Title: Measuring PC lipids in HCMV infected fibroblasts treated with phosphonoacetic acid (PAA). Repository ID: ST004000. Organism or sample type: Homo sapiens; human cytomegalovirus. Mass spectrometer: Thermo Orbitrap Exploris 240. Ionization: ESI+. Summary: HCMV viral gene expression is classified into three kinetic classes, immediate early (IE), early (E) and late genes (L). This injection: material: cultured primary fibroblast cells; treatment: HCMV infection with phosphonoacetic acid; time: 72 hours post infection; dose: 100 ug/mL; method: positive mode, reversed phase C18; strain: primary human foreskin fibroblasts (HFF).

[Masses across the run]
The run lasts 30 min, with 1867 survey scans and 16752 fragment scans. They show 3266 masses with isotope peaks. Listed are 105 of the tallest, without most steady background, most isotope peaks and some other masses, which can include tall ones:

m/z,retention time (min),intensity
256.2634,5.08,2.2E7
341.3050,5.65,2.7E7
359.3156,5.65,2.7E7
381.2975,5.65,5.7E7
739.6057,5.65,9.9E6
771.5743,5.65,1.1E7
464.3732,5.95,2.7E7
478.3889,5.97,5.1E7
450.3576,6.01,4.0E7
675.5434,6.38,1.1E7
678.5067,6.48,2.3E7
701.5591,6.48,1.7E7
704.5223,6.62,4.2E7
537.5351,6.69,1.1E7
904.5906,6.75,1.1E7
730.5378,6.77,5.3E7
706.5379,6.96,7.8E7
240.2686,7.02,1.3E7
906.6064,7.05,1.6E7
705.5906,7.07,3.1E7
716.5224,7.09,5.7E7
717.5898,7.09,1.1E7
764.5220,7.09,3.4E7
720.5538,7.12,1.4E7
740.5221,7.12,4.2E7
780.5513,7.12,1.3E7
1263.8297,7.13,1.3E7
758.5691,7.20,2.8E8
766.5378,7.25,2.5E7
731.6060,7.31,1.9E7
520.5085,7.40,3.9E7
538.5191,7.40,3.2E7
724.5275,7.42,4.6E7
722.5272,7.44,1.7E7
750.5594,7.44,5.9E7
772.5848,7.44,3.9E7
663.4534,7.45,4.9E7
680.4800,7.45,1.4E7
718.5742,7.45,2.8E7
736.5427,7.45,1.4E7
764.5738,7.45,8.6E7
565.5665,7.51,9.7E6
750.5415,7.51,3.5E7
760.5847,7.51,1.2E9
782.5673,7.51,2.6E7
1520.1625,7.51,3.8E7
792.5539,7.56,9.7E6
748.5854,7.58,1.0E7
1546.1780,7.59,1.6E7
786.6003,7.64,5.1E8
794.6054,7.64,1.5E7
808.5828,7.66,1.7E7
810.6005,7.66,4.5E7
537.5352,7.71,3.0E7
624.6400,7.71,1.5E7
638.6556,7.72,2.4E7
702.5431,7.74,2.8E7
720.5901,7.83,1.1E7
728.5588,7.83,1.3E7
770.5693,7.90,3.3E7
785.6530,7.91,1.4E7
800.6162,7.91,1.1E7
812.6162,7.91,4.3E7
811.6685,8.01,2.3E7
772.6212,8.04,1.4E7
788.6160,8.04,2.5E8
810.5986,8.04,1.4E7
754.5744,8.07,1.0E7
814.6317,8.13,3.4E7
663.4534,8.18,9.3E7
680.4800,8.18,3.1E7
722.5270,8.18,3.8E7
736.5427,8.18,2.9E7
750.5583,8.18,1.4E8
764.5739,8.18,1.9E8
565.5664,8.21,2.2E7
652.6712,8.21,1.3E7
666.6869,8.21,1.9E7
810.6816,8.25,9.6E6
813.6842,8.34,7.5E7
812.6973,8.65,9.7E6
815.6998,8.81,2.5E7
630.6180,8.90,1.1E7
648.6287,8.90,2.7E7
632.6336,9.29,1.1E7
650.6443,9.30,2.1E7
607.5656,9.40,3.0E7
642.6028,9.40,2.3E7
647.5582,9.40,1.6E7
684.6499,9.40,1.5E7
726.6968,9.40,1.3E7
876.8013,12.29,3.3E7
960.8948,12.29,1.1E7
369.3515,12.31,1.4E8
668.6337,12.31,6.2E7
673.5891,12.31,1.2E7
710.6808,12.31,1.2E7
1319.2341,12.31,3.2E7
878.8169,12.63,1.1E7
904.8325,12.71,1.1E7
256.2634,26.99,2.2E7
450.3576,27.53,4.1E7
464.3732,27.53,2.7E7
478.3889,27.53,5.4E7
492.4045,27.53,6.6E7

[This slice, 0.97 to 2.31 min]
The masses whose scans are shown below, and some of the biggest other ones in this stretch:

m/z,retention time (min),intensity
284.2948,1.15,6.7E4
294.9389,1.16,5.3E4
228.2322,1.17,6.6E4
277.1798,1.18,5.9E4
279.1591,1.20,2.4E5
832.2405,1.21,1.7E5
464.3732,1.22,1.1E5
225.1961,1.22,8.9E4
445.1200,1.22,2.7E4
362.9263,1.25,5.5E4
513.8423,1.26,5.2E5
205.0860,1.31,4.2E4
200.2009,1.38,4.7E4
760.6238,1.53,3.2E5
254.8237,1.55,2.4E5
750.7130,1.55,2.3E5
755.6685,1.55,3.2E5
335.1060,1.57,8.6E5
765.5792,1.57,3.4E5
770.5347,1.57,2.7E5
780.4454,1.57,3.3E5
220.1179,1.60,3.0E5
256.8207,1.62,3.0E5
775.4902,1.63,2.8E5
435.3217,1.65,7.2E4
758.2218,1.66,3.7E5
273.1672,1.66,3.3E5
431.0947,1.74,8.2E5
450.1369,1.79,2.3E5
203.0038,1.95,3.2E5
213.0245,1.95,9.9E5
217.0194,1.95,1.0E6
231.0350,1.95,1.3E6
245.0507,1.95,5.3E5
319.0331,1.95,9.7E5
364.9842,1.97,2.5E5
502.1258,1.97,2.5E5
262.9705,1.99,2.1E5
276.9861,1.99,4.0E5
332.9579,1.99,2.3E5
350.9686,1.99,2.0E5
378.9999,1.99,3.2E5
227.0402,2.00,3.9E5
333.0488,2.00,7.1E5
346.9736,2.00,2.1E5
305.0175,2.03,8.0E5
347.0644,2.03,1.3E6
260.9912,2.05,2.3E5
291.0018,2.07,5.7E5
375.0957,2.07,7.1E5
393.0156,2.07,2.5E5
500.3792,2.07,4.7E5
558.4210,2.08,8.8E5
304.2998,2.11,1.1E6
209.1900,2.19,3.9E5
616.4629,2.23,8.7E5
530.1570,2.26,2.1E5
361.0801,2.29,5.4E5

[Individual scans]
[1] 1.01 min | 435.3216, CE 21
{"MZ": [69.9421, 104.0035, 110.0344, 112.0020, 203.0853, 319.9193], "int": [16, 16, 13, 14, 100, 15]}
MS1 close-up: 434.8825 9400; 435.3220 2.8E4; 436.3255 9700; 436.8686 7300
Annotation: Formula candidates: C25H43N2O4+, score 0.29.

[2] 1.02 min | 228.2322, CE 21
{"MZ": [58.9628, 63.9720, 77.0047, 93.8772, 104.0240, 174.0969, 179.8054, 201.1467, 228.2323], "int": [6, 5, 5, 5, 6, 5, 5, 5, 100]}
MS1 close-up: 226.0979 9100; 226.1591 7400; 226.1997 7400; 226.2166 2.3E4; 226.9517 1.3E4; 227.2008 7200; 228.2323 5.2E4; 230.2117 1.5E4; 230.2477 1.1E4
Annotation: Best ion formula, uncertain: C14H30NO+. A better scan would help confirm this.

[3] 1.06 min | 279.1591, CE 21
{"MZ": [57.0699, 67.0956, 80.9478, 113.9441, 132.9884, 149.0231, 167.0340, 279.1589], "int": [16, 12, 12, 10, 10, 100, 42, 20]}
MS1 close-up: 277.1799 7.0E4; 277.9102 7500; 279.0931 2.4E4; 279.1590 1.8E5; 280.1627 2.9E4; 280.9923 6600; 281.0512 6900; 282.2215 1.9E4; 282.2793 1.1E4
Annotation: [M+H]+ of C16H22O4; best candidate, uncertain: MEHP, CCCCC(CC)COC(=O)c1ccccc1C(=O)O. (p = 0.65).
Chance of each structure for C16H22O4 [M+H]+: MEHP, CCCCC(CC)COC(=O)c1ccccc1C(=O)O 0.65 | Octyl hydrogen phthalate, CCCCCCCCOC(=O)c1ccccc1C(=O)O 0.04 | not listed 0.31
Peaks: m/z 279.1589 C16H23O4+ precursor | m/z 167.0340 C8H7O4+ | m/z 149.0231 C8H5O3+ | m/z 57.0699 C4H9+

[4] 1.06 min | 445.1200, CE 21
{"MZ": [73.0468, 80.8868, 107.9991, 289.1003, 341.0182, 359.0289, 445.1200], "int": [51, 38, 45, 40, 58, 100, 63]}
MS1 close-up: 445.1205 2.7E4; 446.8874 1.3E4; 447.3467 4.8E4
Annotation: Reads as siloxane background ion. A better scan would help confirm this. (p = 0.93)

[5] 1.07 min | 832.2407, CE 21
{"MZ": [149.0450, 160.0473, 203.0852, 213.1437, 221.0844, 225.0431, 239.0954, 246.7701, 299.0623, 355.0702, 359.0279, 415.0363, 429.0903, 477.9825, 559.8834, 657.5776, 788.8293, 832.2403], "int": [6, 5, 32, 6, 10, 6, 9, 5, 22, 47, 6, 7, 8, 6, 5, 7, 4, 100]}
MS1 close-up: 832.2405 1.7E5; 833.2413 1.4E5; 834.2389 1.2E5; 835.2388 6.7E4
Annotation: Reads as siloxane background ion. (p = 0.95)

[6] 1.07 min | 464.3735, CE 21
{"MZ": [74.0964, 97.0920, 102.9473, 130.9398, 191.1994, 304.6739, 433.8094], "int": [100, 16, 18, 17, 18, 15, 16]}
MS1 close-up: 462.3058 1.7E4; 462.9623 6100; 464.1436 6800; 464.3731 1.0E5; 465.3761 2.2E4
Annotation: Best ion formula, uncertain: C28H50NO4+. Much of the strong signal is not assigned to this ion.

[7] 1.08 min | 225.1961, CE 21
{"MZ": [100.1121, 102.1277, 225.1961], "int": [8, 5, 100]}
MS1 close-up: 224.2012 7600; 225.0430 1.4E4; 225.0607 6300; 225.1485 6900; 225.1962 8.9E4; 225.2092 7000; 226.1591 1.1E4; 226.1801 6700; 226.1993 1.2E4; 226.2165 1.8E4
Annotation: Likely formula C13H24N2O ([M+H]+, ion C13H25N2O+). (p = 0.73).
Peaks: m/z 225.1961 C13H25N2O+ precursor | m/z 102.1277 C6H16N+ | m/z 100.1121 C6H14N+

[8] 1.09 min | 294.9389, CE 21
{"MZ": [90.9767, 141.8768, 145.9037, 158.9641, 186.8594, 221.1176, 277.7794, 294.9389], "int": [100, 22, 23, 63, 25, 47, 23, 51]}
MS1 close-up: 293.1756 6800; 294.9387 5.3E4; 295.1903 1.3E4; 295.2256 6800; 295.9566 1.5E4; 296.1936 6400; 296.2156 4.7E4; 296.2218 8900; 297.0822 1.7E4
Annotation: Reads as salt cluster ion. (p = 0.95)

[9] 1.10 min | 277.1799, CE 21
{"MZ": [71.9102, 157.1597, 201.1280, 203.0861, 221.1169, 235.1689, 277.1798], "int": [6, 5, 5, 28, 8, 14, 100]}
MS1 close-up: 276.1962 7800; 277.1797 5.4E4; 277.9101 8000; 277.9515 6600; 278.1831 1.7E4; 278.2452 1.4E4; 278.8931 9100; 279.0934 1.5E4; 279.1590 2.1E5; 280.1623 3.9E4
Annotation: Best ion formula, uncertain: C17H25O3+.

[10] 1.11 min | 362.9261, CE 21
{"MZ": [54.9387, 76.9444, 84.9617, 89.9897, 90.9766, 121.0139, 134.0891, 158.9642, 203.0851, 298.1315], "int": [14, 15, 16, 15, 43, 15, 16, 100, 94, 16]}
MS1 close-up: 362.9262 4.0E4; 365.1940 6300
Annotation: Reads as salt cluster ion. (p = 0.86)

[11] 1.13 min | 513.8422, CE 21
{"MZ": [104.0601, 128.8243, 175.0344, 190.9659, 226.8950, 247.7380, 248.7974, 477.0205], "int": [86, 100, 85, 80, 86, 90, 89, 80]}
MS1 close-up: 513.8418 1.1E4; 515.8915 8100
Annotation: Reads as inorganic or metal-containing ion. (p = 0.65)

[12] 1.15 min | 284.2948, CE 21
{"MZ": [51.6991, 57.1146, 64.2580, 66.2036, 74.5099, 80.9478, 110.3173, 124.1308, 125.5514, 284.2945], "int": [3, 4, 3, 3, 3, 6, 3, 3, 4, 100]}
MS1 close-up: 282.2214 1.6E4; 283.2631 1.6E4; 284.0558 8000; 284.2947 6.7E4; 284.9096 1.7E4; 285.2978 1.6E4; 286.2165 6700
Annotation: Best ion formula, uncertain: C18H38NO+. A better scan would help confirm this.

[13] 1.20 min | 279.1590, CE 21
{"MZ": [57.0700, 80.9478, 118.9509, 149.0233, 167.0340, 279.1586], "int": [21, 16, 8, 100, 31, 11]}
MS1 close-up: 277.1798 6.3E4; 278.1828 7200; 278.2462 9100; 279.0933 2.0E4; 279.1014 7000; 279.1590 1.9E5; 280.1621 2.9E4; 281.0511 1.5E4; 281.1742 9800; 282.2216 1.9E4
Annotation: Ion formula C16H23O4+; adduct and structure open. (p = 0.99).
Chance of each structure for C16H22O4 [M+H]+: O=C1CCC2(CC1)OOC1(O2)C2CC3CC(C2)CC1C3 0.14 | Octyl hydrogen phthalate, CCCCCCCCOC(=O)c1ccccc1C(=O)O 0.06 | Diisobutyl phthalate, CC(C)COC(=O)c1ccccc1C(=O)OCC(C)C 0.04 | not listed 0.76
Peaks: m/z 279.1586 C16H23O4+ precursor | m/z 167.0340 C8H7O4+ | m/z 149.0233 C8H5O3+ | m/z 57.0700 C4H9+

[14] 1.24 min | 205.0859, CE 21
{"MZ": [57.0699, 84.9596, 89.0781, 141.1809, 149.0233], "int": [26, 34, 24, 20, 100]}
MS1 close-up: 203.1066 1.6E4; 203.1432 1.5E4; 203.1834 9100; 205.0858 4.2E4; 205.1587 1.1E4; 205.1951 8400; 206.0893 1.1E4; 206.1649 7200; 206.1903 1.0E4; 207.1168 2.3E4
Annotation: Ion formula C12H13O3+; adduct and structure open. (p = 1.00).
Peaks: m/z 149.0233 C8H5O3+ loss of C4H8 | m/z 57.0699 C4H9+

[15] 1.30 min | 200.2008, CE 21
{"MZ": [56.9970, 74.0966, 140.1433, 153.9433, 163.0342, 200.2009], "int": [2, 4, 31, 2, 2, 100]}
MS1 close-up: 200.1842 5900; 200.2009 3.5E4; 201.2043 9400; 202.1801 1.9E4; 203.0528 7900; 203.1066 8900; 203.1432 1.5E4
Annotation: Ion formula C12H26NO+; adduct and structure open. (p = 0.99).
Peaks: m/z 200.2009 C12H26NO+ precursor | m/z 140.1433 C9H18N+ loss of C3H8O | m/z 74.0966 C4H12N+

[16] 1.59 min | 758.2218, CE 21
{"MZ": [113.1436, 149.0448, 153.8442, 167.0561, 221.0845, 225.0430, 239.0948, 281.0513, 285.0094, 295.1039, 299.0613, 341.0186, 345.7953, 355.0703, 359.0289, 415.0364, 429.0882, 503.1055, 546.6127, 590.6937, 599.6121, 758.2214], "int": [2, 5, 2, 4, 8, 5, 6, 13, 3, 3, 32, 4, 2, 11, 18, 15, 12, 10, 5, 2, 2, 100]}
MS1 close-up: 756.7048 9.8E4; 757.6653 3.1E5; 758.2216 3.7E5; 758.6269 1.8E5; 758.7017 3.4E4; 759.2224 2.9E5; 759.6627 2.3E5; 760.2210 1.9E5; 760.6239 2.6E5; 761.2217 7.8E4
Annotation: No confident match or formula. The spectrum may be mixed.

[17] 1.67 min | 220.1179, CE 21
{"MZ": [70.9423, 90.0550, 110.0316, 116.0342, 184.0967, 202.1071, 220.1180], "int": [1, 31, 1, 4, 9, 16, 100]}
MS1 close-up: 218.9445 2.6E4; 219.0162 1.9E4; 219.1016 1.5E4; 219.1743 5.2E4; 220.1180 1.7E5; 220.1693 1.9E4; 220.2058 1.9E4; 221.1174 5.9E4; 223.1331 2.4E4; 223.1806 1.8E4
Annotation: pantothenic acid, CC(C)(CO)C(O)C(=O)NCCC(=O)O; C9H17NO5, [M+H]+. No standard was run. (p = 0.92). Likely class: Organooxygen compounds.
Chance of each structure for C9H17NO5 [M+H]+: pantothenic acid, CC(C)(CO)C(O)C(=O)NCCC(=O)O 0.92 | not listed 0.08
Peaks: m/z 220.1180 C9H18NO5+ precursor | m/z 202.1071 C9H16NO4+ loss of H2O | m/z 184.0967 C9H14NO3+ loss of 2 H2O | m/z 116.0342 C4H6NO3+ from *C(=O)NCCC(=O)O | m/z 90.0550 C3H8NO2+

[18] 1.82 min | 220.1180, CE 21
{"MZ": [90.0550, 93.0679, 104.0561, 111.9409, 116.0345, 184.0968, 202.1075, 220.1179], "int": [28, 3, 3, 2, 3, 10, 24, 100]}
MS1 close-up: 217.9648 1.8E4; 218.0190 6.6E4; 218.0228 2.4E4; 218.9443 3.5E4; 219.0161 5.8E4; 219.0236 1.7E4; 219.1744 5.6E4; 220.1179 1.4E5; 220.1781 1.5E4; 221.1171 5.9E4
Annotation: pantothenic acid, CC(C)(CO)C(O)C(=O)NCCC(=O)O; C9H17NO5, [M+H]+. No standard was run. (p = 0.91).
Chance of each structure for C9H17NO5 [M+H]+: pantothenic acid, CC(C)(CO)C(O)C(=O)NCCC(=O)O 0.91 | not listed 0.09
Peaks: m/z 220.1179 C9H18NO5+ precursor | m/z 202.1075 C9H16NO4+ loss of H2O | m/z 184.0968 C9H14NO3+ loss of 2 H2O | m/z 116.0345 C4H6NO3+ from *C(=O)NCCC(=O)O | m/z 90.0550 C3H8NO2+

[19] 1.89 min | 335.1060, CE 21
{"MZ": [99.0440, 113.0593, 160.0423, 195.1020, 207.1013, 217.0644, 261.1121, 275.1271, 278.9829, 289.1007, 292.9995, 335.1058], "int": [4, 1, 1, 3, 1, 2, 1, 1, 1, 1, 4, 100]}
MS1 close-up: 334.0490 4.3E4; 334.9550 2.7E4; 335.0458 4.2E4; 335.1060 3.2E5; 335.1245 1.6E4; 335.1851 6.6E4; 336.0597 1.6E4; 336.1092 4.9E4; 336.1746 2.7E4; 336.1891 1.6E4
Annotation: [M+H]+ of C16H18N2O4S; a weak lead is Penicillin G, CC1(C)SC2C(NC(=O)Cc3ccccc3)C(=O)N2C1C(=O)O or something close to it. (p = 0.52).
Chance of each structure for C16H18N2O4S [M+H]+: Penicillin G, CC1(C)SC2C(NC(=O)Cc3ccccc3)C(=O)N2C1C(=O)O 0.47 | not listed 0.53
Peaks: m/z 335.1058 C16H19N2O4S+ precursor | m/z 289.1007 C15H17N2O2S+ loss of CH2O2 | m/z 275.1271 C16H19O4+ loss of N2S | m/z 261.1121 C15H17O4+ loss of CH2N2S | m/z 217.0644 C8H13N2O3S+ | m/z 207.1013 C12H15O3+ | m/z 195.1020 C11H15O3+ | m/z 160.0423 C6H10NO2S+ | m/z 113.0593 C6H9O2+ | m/z 99.0440 C5H7O2+

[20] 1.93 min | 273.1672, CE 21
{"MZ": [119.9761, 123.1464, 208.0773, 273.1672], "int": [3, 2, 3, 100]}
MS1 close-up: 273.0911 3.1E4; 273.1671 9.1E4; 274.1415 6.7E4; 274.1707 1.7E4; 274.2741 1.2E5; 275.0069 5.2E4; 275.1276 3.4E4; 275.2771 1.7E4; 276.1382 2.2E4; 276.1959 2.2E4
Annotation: Best ion formula, uncertain: C12H26NaO5+. This ion alone may not settle the call.

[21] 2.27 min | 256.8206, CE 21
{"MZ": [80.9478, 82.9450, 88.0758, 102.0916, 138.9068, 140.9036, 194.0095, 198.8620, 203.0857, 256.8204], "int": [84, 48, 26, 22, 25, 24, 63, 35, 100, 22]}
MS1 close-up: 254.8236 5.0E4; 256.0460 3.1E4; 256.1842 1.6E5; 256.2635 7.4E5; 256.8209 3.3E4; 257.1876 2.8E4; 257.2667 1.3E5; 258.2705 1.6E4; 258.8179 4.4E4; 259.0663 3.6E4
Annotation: Unassigned. The spectrum may be mixed.

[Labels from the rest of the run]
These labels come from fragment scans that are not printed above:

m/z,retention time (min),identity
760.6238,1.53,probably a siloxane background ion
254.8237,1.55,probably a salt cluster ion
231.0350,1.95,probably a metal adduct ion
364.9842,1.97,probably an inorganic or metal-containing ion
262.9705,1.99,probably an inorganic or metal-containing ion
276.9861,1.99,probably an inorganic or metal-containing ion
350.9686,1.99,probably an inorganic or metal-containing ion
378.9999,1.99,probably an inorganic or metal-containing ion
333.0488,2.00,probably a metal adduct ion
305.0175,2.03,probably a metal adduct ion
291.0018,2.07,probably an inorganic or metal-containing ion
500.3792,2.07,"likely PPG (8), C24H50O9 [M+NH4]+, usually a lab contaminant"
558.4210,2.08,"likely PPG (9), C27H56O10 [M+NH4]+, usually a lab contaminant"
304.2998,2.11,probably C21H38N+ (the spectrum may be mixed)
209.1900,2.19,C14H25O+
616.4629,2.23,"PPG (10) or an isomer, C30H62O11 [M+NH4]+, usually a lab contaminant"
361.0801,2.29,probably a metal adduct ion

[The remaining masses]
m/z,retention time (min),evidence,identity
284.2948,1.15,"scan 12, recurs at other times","tentatively C18H38NO+ (perhaps background, or a peak's tail)"
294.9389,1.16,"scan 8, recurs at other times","probably a salt cluster ion (perhaps background, or a peak's tail)"
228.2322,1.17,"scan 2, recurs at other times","tentatively C14H30NO+ (perhaps background, or a peak's tail)"
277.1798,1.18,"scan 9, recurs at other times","tentatively C17H25O3+ (perhaps background, or a peak's tail)"
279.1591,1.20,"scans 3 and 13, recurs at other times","tentatively MEHP, C16H22O4 [M+H]+, usually a lab contaminant (perhaps background, or a peak's tail)"
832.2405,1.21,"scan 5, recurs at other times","probably a siloxane background ion (perhaps background, or a peak's tail)"
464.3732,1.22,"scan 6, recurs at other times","tentatively C28H50NO4+ (the spectrum may be mixed) (perhaps background, or a peak's tail)"
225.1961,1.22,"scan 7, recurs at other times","probably C13H24N2O [M+H]+ (perhaps background, or a peak's tail)"
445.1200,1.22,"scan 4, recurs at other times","probably a siloxane background ion (perhaps background, or a peak's tail)"
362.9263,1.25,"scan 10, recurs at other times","probably a salt cluster ion (perhaps background, or a peak's tail)"
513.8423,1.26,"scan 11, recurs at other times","probably an inorganic or metal-containing ion (perhaps background, or a peak's tail)"
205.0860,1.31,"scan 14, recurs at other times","C12H13O3+ (perhaps background, or a peak's tail)"
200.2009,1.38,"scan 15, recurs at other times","C12H26NO+ (perhaps background, or a peak's tail)"
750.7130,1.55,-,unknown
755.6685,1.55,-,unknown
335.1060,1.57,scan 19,"tentatively Penicillin G or an isomer, C16H18N2O4S [M+H]+"
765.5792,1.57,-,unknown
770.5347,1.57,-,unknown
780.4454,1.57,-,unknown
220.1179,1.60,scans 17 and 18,"pantothenic acid, C9H17NO5 [M+H]+"
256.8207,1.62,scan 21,unknown
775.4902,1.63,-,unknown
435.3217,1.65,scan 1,unknown
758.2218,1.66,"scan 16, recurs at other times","unknown (perhaps background, or a peak's tail)"
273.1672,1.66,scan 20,tentatively C12H26NaO5+
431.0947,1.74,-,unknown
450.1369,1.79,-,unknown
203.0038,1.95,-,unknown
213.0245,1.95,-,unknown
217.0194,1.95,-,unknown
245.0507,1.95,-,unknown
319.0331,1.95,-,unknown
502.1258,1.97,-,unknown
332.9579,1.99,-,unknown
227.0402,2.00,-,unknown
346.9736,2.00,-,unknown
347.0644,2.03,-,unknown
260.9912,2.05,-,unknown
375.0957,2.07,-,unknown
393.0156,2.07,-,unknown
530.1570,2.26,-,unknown